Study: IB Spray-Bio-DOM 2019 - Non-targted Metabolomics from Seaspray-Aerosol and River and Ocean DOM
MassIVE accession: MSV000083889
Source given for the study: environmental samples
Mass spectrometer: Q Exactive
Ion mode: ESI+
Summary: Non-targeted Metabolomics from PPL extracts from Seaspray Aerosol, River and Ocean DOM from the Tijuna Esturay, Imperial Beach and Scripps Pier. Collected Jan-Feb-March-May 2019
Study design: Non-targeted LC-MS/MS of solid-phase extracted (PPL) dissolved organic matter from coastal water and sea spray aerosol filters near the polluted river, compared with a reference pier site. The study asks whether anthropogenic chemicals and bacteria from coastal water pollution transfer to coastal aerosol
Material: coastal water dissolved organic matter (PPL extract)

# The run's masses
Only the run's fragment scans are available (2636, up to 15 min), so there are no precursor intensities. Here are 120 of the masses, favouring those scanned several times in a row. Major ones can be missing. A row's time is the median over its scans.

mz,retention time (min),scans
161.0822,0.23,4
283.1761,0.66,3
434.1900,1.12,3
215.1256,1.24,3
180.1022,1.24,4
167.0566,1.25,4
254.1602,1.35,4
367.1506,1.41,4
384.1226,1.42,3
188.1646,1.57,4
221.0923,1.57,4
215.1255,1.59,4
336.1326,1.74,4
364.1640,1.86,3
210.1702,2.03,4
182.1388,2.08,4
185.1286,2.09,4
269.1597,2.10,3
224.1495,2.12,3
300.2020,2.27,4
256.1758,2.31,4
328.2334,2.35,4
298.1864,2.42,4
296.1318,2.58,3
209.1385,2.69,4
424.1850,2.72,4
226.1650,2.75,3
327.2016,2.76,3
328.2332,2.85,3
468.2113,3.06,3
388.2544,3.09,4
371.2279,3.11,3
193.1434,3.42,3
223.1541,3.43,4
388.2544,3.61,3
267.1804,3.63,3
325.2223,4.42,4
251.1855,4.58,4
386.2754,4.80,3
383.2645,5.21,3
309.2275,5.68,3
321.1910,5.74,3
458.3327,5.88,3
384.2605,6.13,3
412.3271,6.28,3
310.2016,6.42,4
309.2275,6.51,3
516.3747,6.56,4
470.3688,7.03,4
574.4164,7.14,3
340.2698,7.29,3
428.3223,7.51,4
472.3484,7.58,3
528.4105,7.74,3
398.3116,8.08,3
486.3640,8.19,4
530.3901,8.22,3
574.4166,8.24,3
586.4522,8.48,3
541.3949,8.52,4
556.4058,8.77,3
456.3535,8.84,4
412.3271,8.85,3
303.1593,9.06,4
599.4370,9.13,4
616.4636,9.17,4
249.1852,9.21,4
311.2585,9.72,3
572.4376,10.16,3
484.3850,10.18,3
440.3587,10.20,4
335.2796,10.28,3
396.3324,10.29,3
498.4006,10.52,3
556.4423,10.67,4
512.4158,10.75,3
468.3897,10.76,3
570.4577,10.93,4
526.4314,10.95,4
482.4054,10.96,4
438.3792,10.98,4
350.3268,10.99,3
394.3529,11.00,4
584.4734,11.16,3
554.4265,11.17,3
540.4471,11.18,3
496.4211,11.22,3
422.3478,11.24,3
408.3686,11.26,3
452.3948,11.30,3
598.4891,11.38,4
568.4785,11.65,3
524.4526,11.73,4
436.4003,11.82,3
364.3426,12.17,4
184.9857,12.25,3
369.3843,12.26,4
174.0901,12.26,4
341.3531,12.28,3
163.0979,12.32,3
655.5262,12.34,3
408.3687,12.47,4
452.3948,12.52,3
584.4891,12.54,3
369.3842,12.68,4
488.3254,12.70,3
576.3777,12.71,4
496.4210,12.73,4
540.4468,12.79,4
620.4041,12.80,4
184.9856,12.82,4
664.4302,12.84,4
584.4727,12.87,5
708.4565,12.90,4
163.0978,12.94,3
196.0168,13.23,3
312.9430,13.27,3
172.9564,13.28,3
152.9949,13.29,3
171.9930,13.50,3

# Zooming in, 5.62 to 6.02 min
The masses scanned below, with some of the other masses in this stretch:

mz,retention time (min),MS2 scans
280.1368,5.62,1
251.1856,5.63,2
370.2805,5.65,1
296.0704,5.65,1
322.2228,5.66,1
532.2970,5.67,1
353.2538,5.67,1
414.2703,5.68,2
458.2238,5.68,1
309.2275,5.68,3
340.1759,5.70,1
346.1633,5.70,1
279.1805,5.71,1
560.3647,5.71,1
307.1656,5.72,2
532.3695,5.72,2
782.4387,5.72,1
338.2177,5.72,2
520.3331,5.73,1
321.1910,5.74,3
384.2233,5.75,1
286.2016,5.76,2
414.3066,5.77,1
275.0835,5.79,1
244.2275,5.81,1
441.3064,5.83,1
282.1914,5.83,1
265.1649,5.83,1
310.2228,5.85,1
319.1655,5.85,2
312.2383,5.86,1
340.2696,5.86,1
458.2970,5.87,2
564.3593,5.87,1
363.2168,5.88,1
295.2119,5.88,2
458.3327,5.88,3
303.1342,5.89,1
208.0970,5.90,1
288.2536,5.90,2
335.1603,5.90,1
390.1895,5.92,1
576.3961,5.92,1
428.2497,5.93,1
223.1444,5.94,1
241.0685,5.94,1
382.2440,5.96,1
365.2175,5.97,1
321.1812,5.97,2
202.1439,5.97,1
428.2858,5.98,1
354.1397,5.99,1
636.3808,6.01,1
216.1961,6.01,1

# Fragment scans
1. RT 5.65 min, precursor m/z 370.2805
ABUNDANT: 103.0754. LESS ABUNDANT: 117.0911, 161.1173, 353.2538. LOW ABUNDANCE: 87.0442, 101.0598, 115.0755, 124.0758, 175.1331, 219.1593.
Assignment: Likely formula C17H36O7 ([M+NH4]+, ion C17H40NO7+). Likely class: Organooxygen compounds.
Assigned peaks:
353.2538: C17H37O7+ (loss of NH3)
175.1331: C9H19O3+
161.1173: C8H17O3+
117.0911: C6H13O2+
115.0755: C6H11O2+
103.0754: C5H11O2+
101.0598: C5H9O2+
87.0442: C4H7O2+
Possible structures for C17H36O7 [M+NH4]+ (probability):
CC(O)COC(C)COC(C)COC(C)COC(C)COCCO (in silico) 7%
OCCCOCCCOCCCOCCCOCCOCCCO (in silico) 3%
something else 90%

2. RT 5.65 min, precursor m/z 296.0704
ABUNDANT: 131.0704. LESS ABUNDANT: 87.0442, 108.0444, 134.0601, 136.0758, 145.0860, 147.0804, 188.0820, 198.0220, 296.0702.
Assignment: Likely Acetyl-sulfamethoxazole, CC(=O)Nc1ccc(S(=O)(=O)Nc2cc(C)on2)cc1 (C12H13N3O4S, [M+H]+).
Assigned peaks:
296.0702: C12H14N3O4S+ precursor
198.0220: C8H8NO3S+ (piece *S(=O)(=O)c1ccc(NC(C)=O)cc1)
188.0820: C10H10N3O+
147.0804: C10H11O+
136.0758: C8H10NO+ (piece *c1ccc(NC(C)=O)cc1)
134.0601: C8H8NO+ (piece *c1ccc(NC(C)=O)cc1)
131.0704: C6H11O3+
108.0444: C6H6NO+
87.0442: C4H7O2+
Possible structures for C12H13N3O4S [M+H]+ (probability):
Acetyl-sulfamethoxazole, CC(=O)Nc1ccc(S(=O)(=O)Nc2cc(C)on2)cc1 79%
something else 21%

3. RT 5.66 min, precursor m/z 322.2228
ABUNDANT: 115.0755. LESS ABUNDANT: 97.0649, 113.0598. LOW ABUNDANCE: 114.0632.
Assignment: Likely formula C15H28O6 ([M+NH4]+, ion C15H32NO6+).
Assigned peaks:
115.0755: C6H11O2+
113.0598: C6H9O2+
97.0649: C6H9O+

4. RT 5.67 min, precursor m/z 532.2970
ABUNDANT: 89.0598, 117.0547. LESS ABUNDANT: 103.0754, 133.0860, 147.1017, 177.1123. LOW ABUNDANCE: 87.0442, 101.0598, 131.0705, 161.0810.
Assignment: Likely formula C22H42O13 ([M+NH4]+, ion C22H46NO13+).
Assigned peaks:
177.1123: C8H17O4+
161.0810: C7H13O4+
147.1017: C7H15O3+
131.0705: C6H11O3+
117.0547: C5H9O3+
103.0754: C5H11O2+
101.0598: C5H9O2+
89.0598: C4H9O2+
87.0442: C4H7O2+
Possible structures for C22H42O13 [M+NH4]+ (probability):
O=C(O)CCOCCOCCOCCOCCOCCOCCOCCOCCOCCC(=O)O 10%
COC(=O)COCCOCCOCCOCCOCCOCCOCCOCCOCC(=O)OC 4%
something else 86%

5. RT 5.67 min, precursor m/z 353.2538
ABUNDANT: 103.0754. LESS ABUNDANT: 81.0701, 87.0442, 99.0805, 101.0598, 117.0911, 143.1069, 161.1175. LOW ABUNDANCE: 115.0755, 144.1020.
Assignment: Comes out with scan 1, and together they fit one molecule, C17H36O7, as [M+NH4]+ there and [M+H]+ here. So this ion is probably C17H37O7+.
Assigned peaks:
161.1175: C8H17O3+
143.1069: C8H15O2+
117.0911: C6H13O2+
115.0755: C6H11O2+
103.0754: C5H11O2+
101.0598: C5H9O2+
99.0805: C6H11O+
87.0442: C4H7O2+
81.0701: C6H9+

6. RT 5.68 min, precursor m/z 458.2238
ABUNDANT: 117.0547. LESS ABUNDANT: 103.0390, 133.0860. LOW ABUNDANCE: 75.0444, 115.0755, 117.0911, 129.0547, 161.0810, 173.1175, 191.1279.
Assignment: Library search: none. Candidate ion formulas, none certain: C18H36NO12+, score 0.84. If right, neutral C18H32O12, [M+NH4]+. If C18H36NO12+: fragments: 191.1279 C9H19O4+, 173.1175 C9H17O3+, 161.0810 C7H13O4+, 129.0547 C6H9O3+, 117.0911 C6H13O2+, 117.0547 C5H9O3+, 115.0755 C6H11O2+, 103.0390 C4H7O3+, 75.0444 C3H7O2+.

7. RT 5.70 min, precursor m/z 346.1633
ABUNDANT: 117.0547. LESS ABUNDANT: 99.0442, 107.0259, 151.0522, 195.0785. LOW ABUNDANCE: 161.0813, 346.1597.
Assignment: Tentative composition C17H25NNaO5+. This ion alone may not settle the call.
Assigned peaks:
346.1597: C17H25NNaO5+ precursor
195.0785: C12H12NaO+
161.0813: C7H13O4+
117.0547: C5H9O3+
99.0442: C5H7O2+

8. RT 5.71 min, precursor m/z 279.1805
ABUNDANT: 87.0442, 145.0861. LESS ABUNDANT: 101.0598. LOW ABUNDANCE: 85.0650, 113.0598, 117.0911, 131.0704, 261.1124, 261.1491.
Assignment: Likely formula C13H26O6 ([M+H]+, ion C13H27O6+).
Assigned peaks:
145.0861: C7H13O3+
131.0704: C6H11O3+
117.0911: C6H13O2+
113.0598: C6H9O2+
101.0598: C5H9O2+
87.0442: C4H7O2+
85.0650: C5H9O+

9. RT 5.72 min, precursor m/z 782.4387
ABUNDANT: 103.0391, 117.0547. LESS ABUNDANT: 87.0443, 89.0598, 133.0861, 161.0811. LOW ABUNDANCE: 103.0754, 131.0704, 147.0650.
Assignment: Tentatively COC(=O)COCCOCCOCCOCCOCCOCCOCCOCCOCCOCCOCCOCCOCCOCCOCC(=O)O (C33H64O19, [M+NH4]+). Likely class: Carboxylic acids and derivatives.
Assigned peaks:
161.0811: C7H13O4+
147.0650: C6H11O4+
131.0704: C6H11O3+
117.0547: C5H9O3+
103.0754: C5H11O2+
103.0391: C4H7O3+
89.0598: C4H9O2+
87.0443: C4H7O2+
Possible structures for C33H64O19 [M+NH4]+ (probability):
COC(=O)COCCOCCOCCOCCOCCOCCOCCOCCOCCOCCOCCOCCOCCOCCOCC(=O)O 66%
something else 34%

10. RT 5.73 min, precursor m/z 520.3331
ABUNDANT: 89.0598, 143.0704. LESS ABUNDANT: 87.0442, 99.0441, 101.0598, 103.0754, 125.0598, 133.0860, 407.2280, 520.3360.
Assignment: Likely formula C22H46O12 ([M+NH4]+, ion C22H50NO12+).
Assigned peaks:
520.3360: C22H50NO12+ precursor
407.2280: C19H35O9+
143.0704: C7H11O3+
125.0598: C7H9O2+
103.0754: C5H11O2+
101.0598: C5H9O2+
99.0441: C5H7O2+
89.0598: C4H9O2+
87.0442: C4H7O2+
Possible structures for C22H46O12 [M+NH4]+ (probability):
undecaethylene glycol, OCCOCCOCCOCCOCCOCCOCCOCCOCCOCCOCCO 10%
something else 90%

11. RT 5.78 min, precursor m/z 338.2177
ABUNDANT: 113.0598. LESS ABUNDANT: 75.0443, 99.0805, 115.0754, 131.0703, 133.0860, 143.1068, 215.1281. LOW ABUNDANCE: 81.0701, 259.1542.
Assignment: Likely formula C15H28O7 ([M+NH4]+, ion C15H32NO7+).
Assigned peaks:
259.1542: C13H23O5+
143.1068: C8H15O2+
131.0703: C6H11O3+
115.0754: C6H11O2+
113.0598: C6H9O2+
99.0805: C6H11O+
81.0701: C6H9+
75.0443: C3H7O2+

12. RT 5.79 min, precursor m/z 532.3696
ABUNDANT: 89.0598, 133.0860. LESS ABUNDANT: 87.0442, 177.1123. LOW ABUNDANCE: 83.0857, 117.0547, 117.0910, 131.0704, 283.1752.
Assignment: Level 3: related to the [M+NH4]+ ion of dodecaethylene glycol, OCCOCCOCCOCCOCCOCCOCCOCCOCCOCCOCCOCCO, with -O2 (-31.9898 Da). Formula C24H50O11, [M+NH4]+. Most simply two oxygens fewer, position undetermined. Treat the relationship as a lead only.
Assigned peaks:
177.1123: C8H17O4+
131.0704: C6H11O3+
117.0910: C6H13O2+
89.0598: C4H9O2+
87.0442: C4H7O2+

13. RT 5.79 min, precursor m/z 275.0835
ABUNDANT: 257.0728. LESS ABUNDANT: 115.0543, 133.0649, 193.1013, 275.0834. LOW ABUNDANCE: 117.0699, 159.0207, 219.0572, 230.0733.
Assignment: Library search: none. Candidate ion formulas, none certain: C16H16ClO2+, score 0.81; C15H16O3P+, score 0.16. If right, neutral C16H15ClO2, [M+H]+. If C16H16ClO2+: fragment formulas: 257.0728 C16H14ClO+, 219.0572 C13H12ClO+, 193.1013 C15H13+, 159.0207 C7H8ClO2+, 133.0649 C9H9O+, 117.0699 C9H9+, 115.0543 C9H7+. Precursor loses H2O to 257.0728.

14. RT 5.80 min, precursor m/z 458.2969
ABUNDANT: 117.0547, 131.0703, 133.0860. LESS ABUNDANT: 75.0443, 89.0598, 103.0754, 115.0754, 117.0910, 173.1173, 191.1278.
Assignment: Likely formula C20H40O10 ([M+NH4]+, ion C20H44NO10+).
Assigned peaks:
191.1278: C9H19O4+
173.1173: C9H17O3+
131.0703: C6H11O3+
117.0910: C6H13O2+
117.0547: C5H9O3+
115.0754: C6H11O2+
103.0754: C5H11O2+
89.0598: C4H9O2+
75.0443: C3H7O2+

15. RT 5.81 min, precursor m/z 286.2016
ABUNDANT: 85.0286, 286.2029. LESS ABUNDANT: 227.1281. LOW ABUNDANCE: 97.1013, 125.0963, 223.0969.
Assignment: acylcarnitine; CAR 8:1; C15H27NO4; [M+H]+. The chain is known only by its carbons and double bonds.
Assigned peaks:
286.2029: C15H28NO4+ precursor
227.1281: C12H19O4+ (loss of C3H9N)
125.0963: C8H13O+
97.1013: C7H13+
85.0286: C4H5O2+

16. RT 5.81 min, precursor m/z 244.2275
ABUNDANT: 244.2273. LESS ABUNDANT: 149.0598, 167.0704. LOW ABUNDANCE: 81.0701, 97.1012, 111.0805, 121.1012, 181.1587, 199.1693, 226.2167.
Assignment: Tentative composition C14H30NO2+. This ion alone may not settle the call.

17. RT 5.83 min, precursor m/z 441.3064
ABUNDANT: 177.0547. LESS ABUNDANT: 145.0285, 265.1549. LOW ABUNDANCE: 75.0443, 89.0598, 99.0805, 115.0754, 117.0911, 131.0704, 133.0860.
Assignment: Likely formula C21H44O9 ([M+H]+, ion C21H45O9+). This scan alone may not settle the call.
Assigned peaks:
177.0547: C10H9O3+
145.0285: C9H5O2+
131.0704: C6H11O3+
117.0911: C6H13O2+
115.0754: C6H11O2+
99.0805: C6H11O+
89.0598: C4H9O2+
75.0443: C3H7O2+
Possible structures for C21H44O9 [M+H]+ (probability):
CC(O)COC(C)COCC(COCC(C)OCC(C)O)OCC(C)OCC(C)O 10%
CC(CO)OCC(C)OCC(C)OCC(C)OCC(C)OCC(C)OCC(O)CO 4%
something else 86%

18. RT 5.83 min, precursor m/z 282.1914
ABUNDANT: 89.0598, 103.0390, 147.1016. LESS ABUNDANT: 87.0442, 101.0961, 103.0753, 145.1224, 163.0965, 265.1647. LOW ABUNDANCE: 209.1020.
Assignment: Tentatively 2-[2-[2-(2-butoxyethoxy)ethoxy]ethoxy]acetic acid, CCCCOCCOCCOCCOCC(=O)O (C12H24O6, [M+NH4]+). Likely class: Carboxylic acids and derivatives.
Assigned peaks:
265.1647: C12H25O6+ (loss of NH3)
209.1020: C8H17O6+ (loss of C4H11N)
163.0965: C7H15O4+
147.1016: C7H15O3+
145.1224: C8H17O2+
103.0753: C5H11O2+
103.0390: C4H7O3+
101.0961: C6H13O+
89.0598: C4H9O2+
87.0442: C4H7O2+
Possible structures for C12H24O6 [M+NH4]+ (probability):
2-[2-[2-(2-butoxyethoxy)ethoxy]ethoxy]acetic acid, CCCCOCCOCCOCCOCC(=O)O 52%
something else 48%

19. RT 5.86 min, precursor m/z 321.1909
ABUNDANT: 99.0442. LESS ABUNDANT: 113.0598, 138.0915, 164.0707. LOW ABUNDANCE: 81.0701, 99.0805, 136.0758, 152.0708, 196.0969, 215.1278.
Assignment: Appears at about the same time as scan 11, and together they fit one molecule, C15H28O7, as [M+NH4]+ there and [M+H]+ here. So this ion is probably C15H29O7+.
Assigned peaks:
215.1278: C11H19O4+
113.0598: C6H9O2+
99.0805: C6H11O+
99.0442: C5H7O2+
81.0701: C6H9+

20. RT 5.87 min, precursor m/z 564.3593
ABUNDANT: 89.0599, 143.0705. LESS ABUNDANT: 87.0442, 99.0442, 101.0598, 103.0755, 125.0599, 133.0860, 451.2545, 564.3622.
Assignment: Likely formula C24H50O13 ([M+NH4]+, ion C24H54NO13+). Likely class: Organooxygen compounds.
Assigned peaks:
564.3622: C24H54NO13+ precursor
451.2545: C21H39O10+
143.0705: C7H11O3+
125.0599: C7H9O2+
103.0755: C5H11O2+
101.0598: C5H9O2+
99.0442: C5H7O2+
89.0599: C4H9O2+
87.0442: C4H7O2+
Possible structures for C24H50O13 [M+NH4]+ (probability):
dodecaethylene glycol, OCCOCCOCCOCCOCCOCCOCCOCCOCCOCCOCCOCCO 20%
something else 80%

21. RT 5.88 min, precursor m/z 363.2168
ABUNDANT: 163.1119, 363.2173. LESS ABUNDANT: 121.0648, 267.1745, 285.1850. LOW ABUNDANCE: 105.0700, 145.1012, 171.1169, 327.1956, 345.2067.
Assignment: Likely formula C21H30O5 ([M+H]+, ion C21H31O5+). Likely class: Steroids and steroid derivatives.
Assigned peaks:
363.2173: C21H31O5+ precursor
345.2067: C21H29O4+ (loss of H2O)
327.1956: C21H27O3+ (loss of 2 H2O)
285.1850: C19H25O2+ (loss of C2H6O3)
267.1745: C19H23O+
171.1169: C13H15+
163.1119: C11H15O+
145.1012: C11H13+
121.0648: C8H9O+
105.0700: C8H9+
Possible structures for C21H30O5 [M+H]+ (probability):
CC12CCC(=O)C=C1CCC1C2C(=O)CC2(C)C1CCC2(O)C(O)CO 16%
CC(=O)C1C(O)C(O)C2C3CCC4=CC(=O)CCC4(C)C3C(O)CC12C 3%
CC12CCC(=O)C=C1CCC1C2C(=O)CC2(C)C(C(O)CO)CCC12O 3%
something else 78%

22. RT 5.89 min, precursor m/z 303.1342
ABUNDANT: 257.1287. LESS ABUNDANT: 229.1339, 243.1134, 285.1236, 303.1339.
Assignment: Composition C16H19N2O4+; not identified further.
Assigned peaks:
303.1339: C16H19N2O4+ precursor
285.1236: C16H17N2O3+ (loss of H2O)
257.1287: C15H17N2O2+ (loss of CH2O2)
243.1134: C14H15N2O2+ (loss of C2H4O2)
229.1339: C14H17N2O+ (loss of C2H2O3)

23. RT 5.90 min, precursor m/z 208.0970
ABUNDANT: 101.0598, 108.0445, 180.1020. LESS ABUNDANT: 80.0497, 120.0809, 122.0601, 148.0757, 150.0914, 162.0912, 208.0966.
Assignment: Composition C11H14NO3+; not identified further.
Assigned peaks:
208.0966: C11H14NO3+ precursor
180.1020: C10H14NO2+ (loss of CO)
162.0912: C10H12NO+ (loss of CH2O2)
150.0914: C9H12NO+ (loss of C2H2O2)
148.0757: C9H10NO+ (loss of C2H4O2)
122.0601: C7H8NO+ (loss of C4H6O2)
120.0809: C8H10N+ (loss of C3H4O3)
108.0445: C6H6NO+
101.0598: C5H9O2+
80.0497: C5H6N+
Possible structures (probability):
5-[2-formyl-5-(hydroxymethyl)pyrrol-1-yl]pentanoic acid, O=Cc1ccc(CO)n1CCCCC(=O)O as [M+H-H2O]+ (in silico) 6%
CC(C)C1C(=O)OCc2ccc(C=O)n21 as [M+H]+ 6%
CC(CC(=O)O)Cn1c(C=O)ccc1CO as [M+H-H2O]+ (in silico) 3%
something else 85%

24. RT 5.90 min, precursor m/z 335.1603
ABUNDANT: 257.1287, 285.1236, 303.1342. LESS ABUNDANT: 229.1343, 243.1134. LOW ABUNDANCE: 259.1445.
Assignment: Likely formula C17H22N2O5 ([M+H]+, ion C17H23N2O5+).
Assigned peaks:
303.1342: C16H19N2O4+ (loss of CH4O)
285.1236: C16H17N2O3+
259.1445: C15H19N2O2+ (loss of C2H4O3)
257.1287: C15H17N2O2+ (loss of C2H6O3)
243.1134: C14H15N2O2+ (loss of C3H8O3)
229.1343: C14H17N2O+

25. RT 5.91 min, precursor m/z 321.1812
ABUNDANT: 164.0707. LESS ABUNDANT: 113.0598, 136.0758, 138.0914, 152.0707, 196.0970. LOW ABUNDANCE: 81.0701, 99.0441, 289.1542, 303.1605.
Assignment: Tentative composition C17H25N2O4+.
Assigned peaks:
289.1542: C16H21N2O3+ (loss of CH4O)
196.0970: C10H14NO3+
164.0707: C9H10NO2+
152.0707: C8H10NO2+
138.0914: C8H12NO+
136.0758: C8H10NO+
113.0598: C6H9O2+
99.0441: C5H7O2+
81.0701: C6H9+

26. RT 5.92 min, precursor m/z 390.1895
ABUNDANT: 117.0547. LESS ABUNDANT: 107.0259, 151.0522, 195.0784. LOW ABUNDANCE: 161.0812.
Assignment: Tentatively COC(=O)COCCOCCOCCOCCOCCOCCCl (C15H29ClO8, [M+NH4]+). Likely class: Carboxylic acids and derivatives.
Assigned peaks:
195.0784: C8H16ClO3+
161.0812: C7H13O4+
151.0522: C6H12ClO2+
117.0547: C5H9O3+
107.0259: C4H8ClO+
Possible structures for C15H29ClO8 [M+NH4]+ (probability):
COC(=O)COCCOCCOCCOCCOCCOCCCl 65%
O=C(O)CCOCCOCCOCCOCCOCCOCCCl 6%
something else 29%

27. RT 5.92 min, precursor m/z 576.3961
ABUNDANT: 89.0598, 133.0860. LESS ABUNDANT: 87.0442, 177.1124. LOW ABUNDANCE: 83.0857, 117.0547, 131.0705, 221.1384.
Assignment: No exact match. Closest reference: undecaethylene glycol, OCCOCCOCCOCCOCCOCCOCCOCCOCCOCCOCCO ([M+NH4]+ 520.3328), shifted by +56.0626 (+C4H8). That gives C26H54O12 ([M+NH4]+). Treat the relationship as a lead only.
Assigned peaks:
221.1384: C10H21O5+
177.1124: C8H17O4+
131.0705: C6H11O3+
89.0598: C4H9O2+
87.0442: C4H7O2+

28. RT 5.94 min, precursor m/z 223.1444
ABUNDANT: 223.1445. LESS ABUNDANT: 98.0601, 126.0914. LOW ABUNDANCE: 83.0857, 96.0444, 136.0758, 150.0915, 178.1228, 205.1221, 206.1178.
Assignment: Composition C12H19N2O2+; not identified further.
Assigned peaks:
223.1445: C12H19N2O2+ precursor
206.1178: C12H16NO2+ (loss of NH3)
178.1228: C11H16NO+ (loss of CH3NO)
150.0915: C9H12NO+ (loss of C3H7NO)
136.0758: C8H10NO+ (loss of C4H9NO)
126.0914: C7H12NO+ (loss of C5H7NO)
98.0601: C5H8NO+
96.0444: C5H6NO+
83.0857: C6H11+

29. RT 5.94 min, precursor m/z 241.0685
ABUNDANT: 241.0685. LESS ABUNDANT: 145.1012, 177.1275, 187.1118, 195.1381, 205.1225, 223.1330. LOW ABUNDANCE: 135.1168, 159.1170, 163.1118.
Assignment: Tentative composition C9H14NaO6+. The call may need more than this one scan. Some main peaks are unassigned, so the spectrum may be mixed.

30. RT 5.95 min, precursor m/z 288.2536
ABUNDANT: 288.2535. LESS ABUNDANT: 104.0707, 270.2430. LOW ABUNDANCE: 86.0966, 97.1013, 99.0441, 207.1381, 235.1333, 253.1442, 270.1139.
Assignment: Likely formula C16H33NO3 ([M+H]+, ion C16H34NO3+).
Assigned peaks:
288.2535: C16H34NO3+ precursor
270.2430: C16H32NO2+ (loss of H2O)
104.0707: C4H10NO2+
99.0441: C5H7O2+
97.1013: C7H13+
86.0966: C5H12N+
Possible structures for C16H33NO3 [M+H]+ (probability):
carboxymethyl-(2-hydroxydodecyl)-dimethylazanium, CCCCCCCCCCC(O)C[N+](C)(C)CC(=O)[O-] 29%
something else 71%

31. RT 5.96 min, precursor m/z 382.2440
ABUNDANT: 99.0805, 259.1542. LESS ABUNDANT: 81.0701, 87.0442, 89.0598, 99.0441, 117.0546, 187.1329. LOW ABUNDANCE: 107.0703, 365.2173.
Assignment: Likely formula C17H32O8 ([M+NH4]+, ion C17H36NO8+).
Assigned peaks:
365.2173: C17H33O8+ (loss of NH3)
187.1329: C10H19O3+
117.0546: C5H9O3+
107.0703: C4H11O3+
99.0805: C6H11O+
99.0441: C5H7O2+
89.0598: C4H9O2+
87.0442: C4H7O2+
81.0701: C6H9+

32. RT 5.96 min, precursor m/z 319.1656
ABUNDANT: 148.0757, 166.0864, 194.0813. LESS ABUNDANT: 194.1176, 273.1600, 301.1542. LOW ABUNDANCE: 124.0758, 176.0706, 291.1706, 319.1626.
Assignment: Likely formula C17H22N2O4 ([M+H]+, ion C17H23N2O4+).
Assigned peaks:
319.1626: C17H23N2O4+ precursor
301.1542: C17H21N2O3+ (loss of H2O)
291.1706: C16H23N2O3+ (loss of CO)
273.1600: C16H21N2O2+ (loss of CH2O2)
194.1176: C11H16NO2+
194.0813: C10H12NO3+
176.0706: C10H10NO2+
166.0864: C9H12NO2+
148.0757: C9H10NO+
124.0758: C7H10NO+

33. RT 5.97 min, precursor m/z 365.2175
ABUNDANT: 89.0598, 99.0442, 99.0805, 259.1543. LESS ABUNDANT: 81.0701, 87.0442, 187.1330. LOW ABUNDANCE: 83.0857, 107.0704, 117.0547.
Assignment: Appears at about the same time as scan 31, and together they fit one molecule, C17H32O8, as [M+NH4]+ there and [M+H]+ here. So this ion is probably C17H33O8+.
Assigned peaks:
259.1543: C13H23O5+
187.1330: C10H19O3+
117.0547: C5H9O3+
107.0704: C4H11O3+
99.0805: C6H11O+
99.0442: C5H7O2+
89.0598: C4H9O2+
87.0442: C4H7O2+
83.0857: C6H11+
81.0701: C6H9+

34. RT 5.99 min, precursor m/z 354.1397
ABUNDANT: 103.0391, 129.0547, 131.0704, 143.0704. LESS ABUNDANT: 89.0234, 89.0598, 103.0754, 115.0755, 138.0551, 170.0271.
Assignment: Precursor ion composition C13H24NO10+; no structure assigned.
Assigned peaks:
143.0704: C7H11O3+
131.0704: C6H11O3+
129.0547: C6H9O3+
115.0755: C6H11O2+
103.0754: C5H11O2+
103.0391: C4H7O3+
89.0598: C4H9O2+
89.0234: C3H5O3+

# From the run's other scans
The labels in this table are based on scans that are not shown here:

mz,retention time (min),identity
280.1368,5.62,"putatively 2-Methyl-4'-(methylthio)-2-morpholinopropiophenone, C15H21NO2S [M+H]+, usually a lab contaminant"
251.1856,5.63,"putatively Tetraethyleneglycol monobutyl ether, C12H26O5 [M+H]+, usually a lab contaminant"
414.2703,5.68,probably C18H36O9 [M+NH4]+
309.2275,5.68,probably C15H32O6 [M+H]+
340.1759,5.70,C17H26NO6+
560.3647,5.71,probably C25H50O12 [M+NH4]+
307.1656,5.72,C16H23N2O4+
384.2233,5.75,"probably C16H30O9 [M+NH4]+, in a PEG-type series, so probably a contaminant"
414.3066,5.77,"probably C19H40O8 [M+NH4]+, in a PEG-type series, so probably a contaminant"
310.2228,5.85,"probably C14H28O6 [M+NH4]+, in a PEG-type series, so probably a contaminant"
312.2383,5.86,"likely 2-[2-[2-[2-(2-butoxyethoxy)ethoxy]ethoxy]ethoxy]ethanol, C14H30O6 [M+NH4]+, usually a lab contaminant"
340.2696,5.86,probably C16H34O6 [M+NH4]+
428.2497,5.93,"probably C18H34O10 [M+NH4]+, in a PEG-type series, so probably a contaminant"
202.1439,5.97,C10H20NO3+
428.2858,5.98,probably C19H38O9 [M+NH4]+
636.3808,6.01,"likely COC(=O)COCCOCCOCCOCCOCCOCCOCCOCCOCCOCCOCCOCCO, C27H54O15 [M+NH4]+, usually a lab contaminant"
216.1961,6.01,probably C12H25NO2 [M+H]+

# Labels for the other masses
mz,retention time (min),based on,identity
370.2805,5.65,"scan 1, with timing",probably [M+NH4]+ of the molecule that gives 353.2538 (C17H36O7)
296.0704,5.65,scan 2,"likely Acetyl-sulfamethoxazole, C12H13N3O4S [M+H]+"
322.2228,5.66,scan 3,probably C15H28O6 [M+NH4]+
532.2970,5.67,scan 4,probably C22H42O13 [M+NH4]+
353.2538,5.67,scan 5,probably C17H36O7 [M+H]+
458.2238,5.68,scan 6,unlabelled
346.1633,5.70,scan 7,tentatively C17H25NNaO5+
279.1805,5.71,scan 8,probably C13H26O6 [M+H]+
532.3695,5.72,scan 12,"probably C24H50O11 [M+NH4]+, in a PEG-type series, so probably a contaminant"
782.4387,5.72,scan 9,"tentatively COC(=O)COCCOCCOCCOCCOCCOCCOCCOCCOCCOCCOCCOCCOCCOCCOCC(=O)O, C33H64O19 [M+NH4]+, usually a lab contaminant"
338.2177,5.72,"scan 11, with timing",probably [M+NH4]+ of the molecule that gives 321.1910 (C15H28O7)
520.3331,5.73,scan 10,probably C22H46O12 [M+NH4]+
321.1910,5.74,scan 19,probably C15H28O7 [M+H]+
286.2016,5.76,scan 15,"CAR 8:1, C15H27NO4 [M+H]+"
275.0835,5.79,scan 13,unlabelled
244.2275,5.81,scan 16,tentatively C14H30NO2+
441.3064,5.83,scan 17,probably C21H44O9 [M+H]+
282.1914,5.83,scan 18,"tentatively 2-[2-[2-(2-butoxyethoxy)ethoxy]ethoxy]acetic acid, C12H24O6 [M+NH4]+, usually a lab contaminant"
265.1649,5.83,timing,"probably [M+H]+ of the molecule that gives 282.1914 (C12H24O6), usually a lab contaminant"
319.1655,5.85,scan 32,probably C17H22N2O4 [M+H]+
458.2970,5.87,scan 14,probably C20H40O10 [M+NH4]+
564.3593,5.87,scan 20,probably C24H50O13 [M+NH4]+
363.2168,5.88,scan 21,probably C21H30O5 [M+H]+
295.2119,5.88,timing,"probably [M+H]+ of the molecule that gives 312.2383 (C14H30O6), usually a lab contaminant"
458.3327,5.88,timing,probably [M+NH4]+ of the molecule that gives 441.3064 (C21H44O9)
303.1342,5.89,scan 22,C16H19N2O4+
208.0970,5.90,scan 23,C11H14NO3+
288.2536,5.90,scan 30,probably C16H33NO3 [M+H]+
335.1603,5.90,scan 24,probably C17H22N2O5 [M+H]+
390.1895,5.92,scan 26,"tentatively COC(=O)COCCOCCOCCOCCOCCOCCCl, C15H29ClO8 [M+NH4]+, usually a lab contaminant"
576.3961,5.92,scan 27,"probably C26H54O12 [M+NH4]+, in a PEG-type series, so probably a contaminant"
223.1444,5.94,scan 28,C12H19N2O2+
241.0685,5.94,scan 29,tentatively C9H14NaO6+ (the spectrum may be mixed)
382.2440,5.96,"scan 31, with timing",probably [M+NH4]+ of the molecule that gives 365.2175 (C17H32O8)
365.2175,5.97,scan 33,probably C17H32O8 [M+H]+
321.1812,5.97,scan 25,tentatively C17H25N2O4+
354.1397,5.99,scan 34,C13H24NO10+

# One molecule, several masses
- At 5.67 min, 2 masses probably come from one molecule, C17H36O7: 353.2538 [M+H]+ and 370.2805 [M+NH4]+.
- At 5.74 min, 2 masses probably come from one molecule, C15H28O7: 321.1910 [M+H]+ and 338.2177 [M+NH4]+.
- At 5.83 min, 2 masses probably come from one molecule, C21H44O9: 441.3064 [M+H]+ and 458.3327 [M+NH4]+.
- At 5.83 min, 2 masses probably come from one molecule, tentatively 2-[2-[2-(2-butoxyethoxy)ethoxy]ethoxy]acetic acid (C12H24O6), usually a lab contaminant: 282.1914 [M+NH4]+ and 265.1649 [M+H]+.
- At 5.86 min, 2 masses probably come from one molecule, likely 2-[2-[2-[2-(2-butoxyethoxy)ethoxy]ethoxy]ethoxy]ethanol (C14H30O6), usually a lab contaminant: 312.2383 [M+NH4]+ and 295.2119 [M+H]+.
- At 5.97 min, 2 masses probably come from one molecule, C17H32O8: 365.2175 [M+H]+ and 382.2440 [M+NH4]+.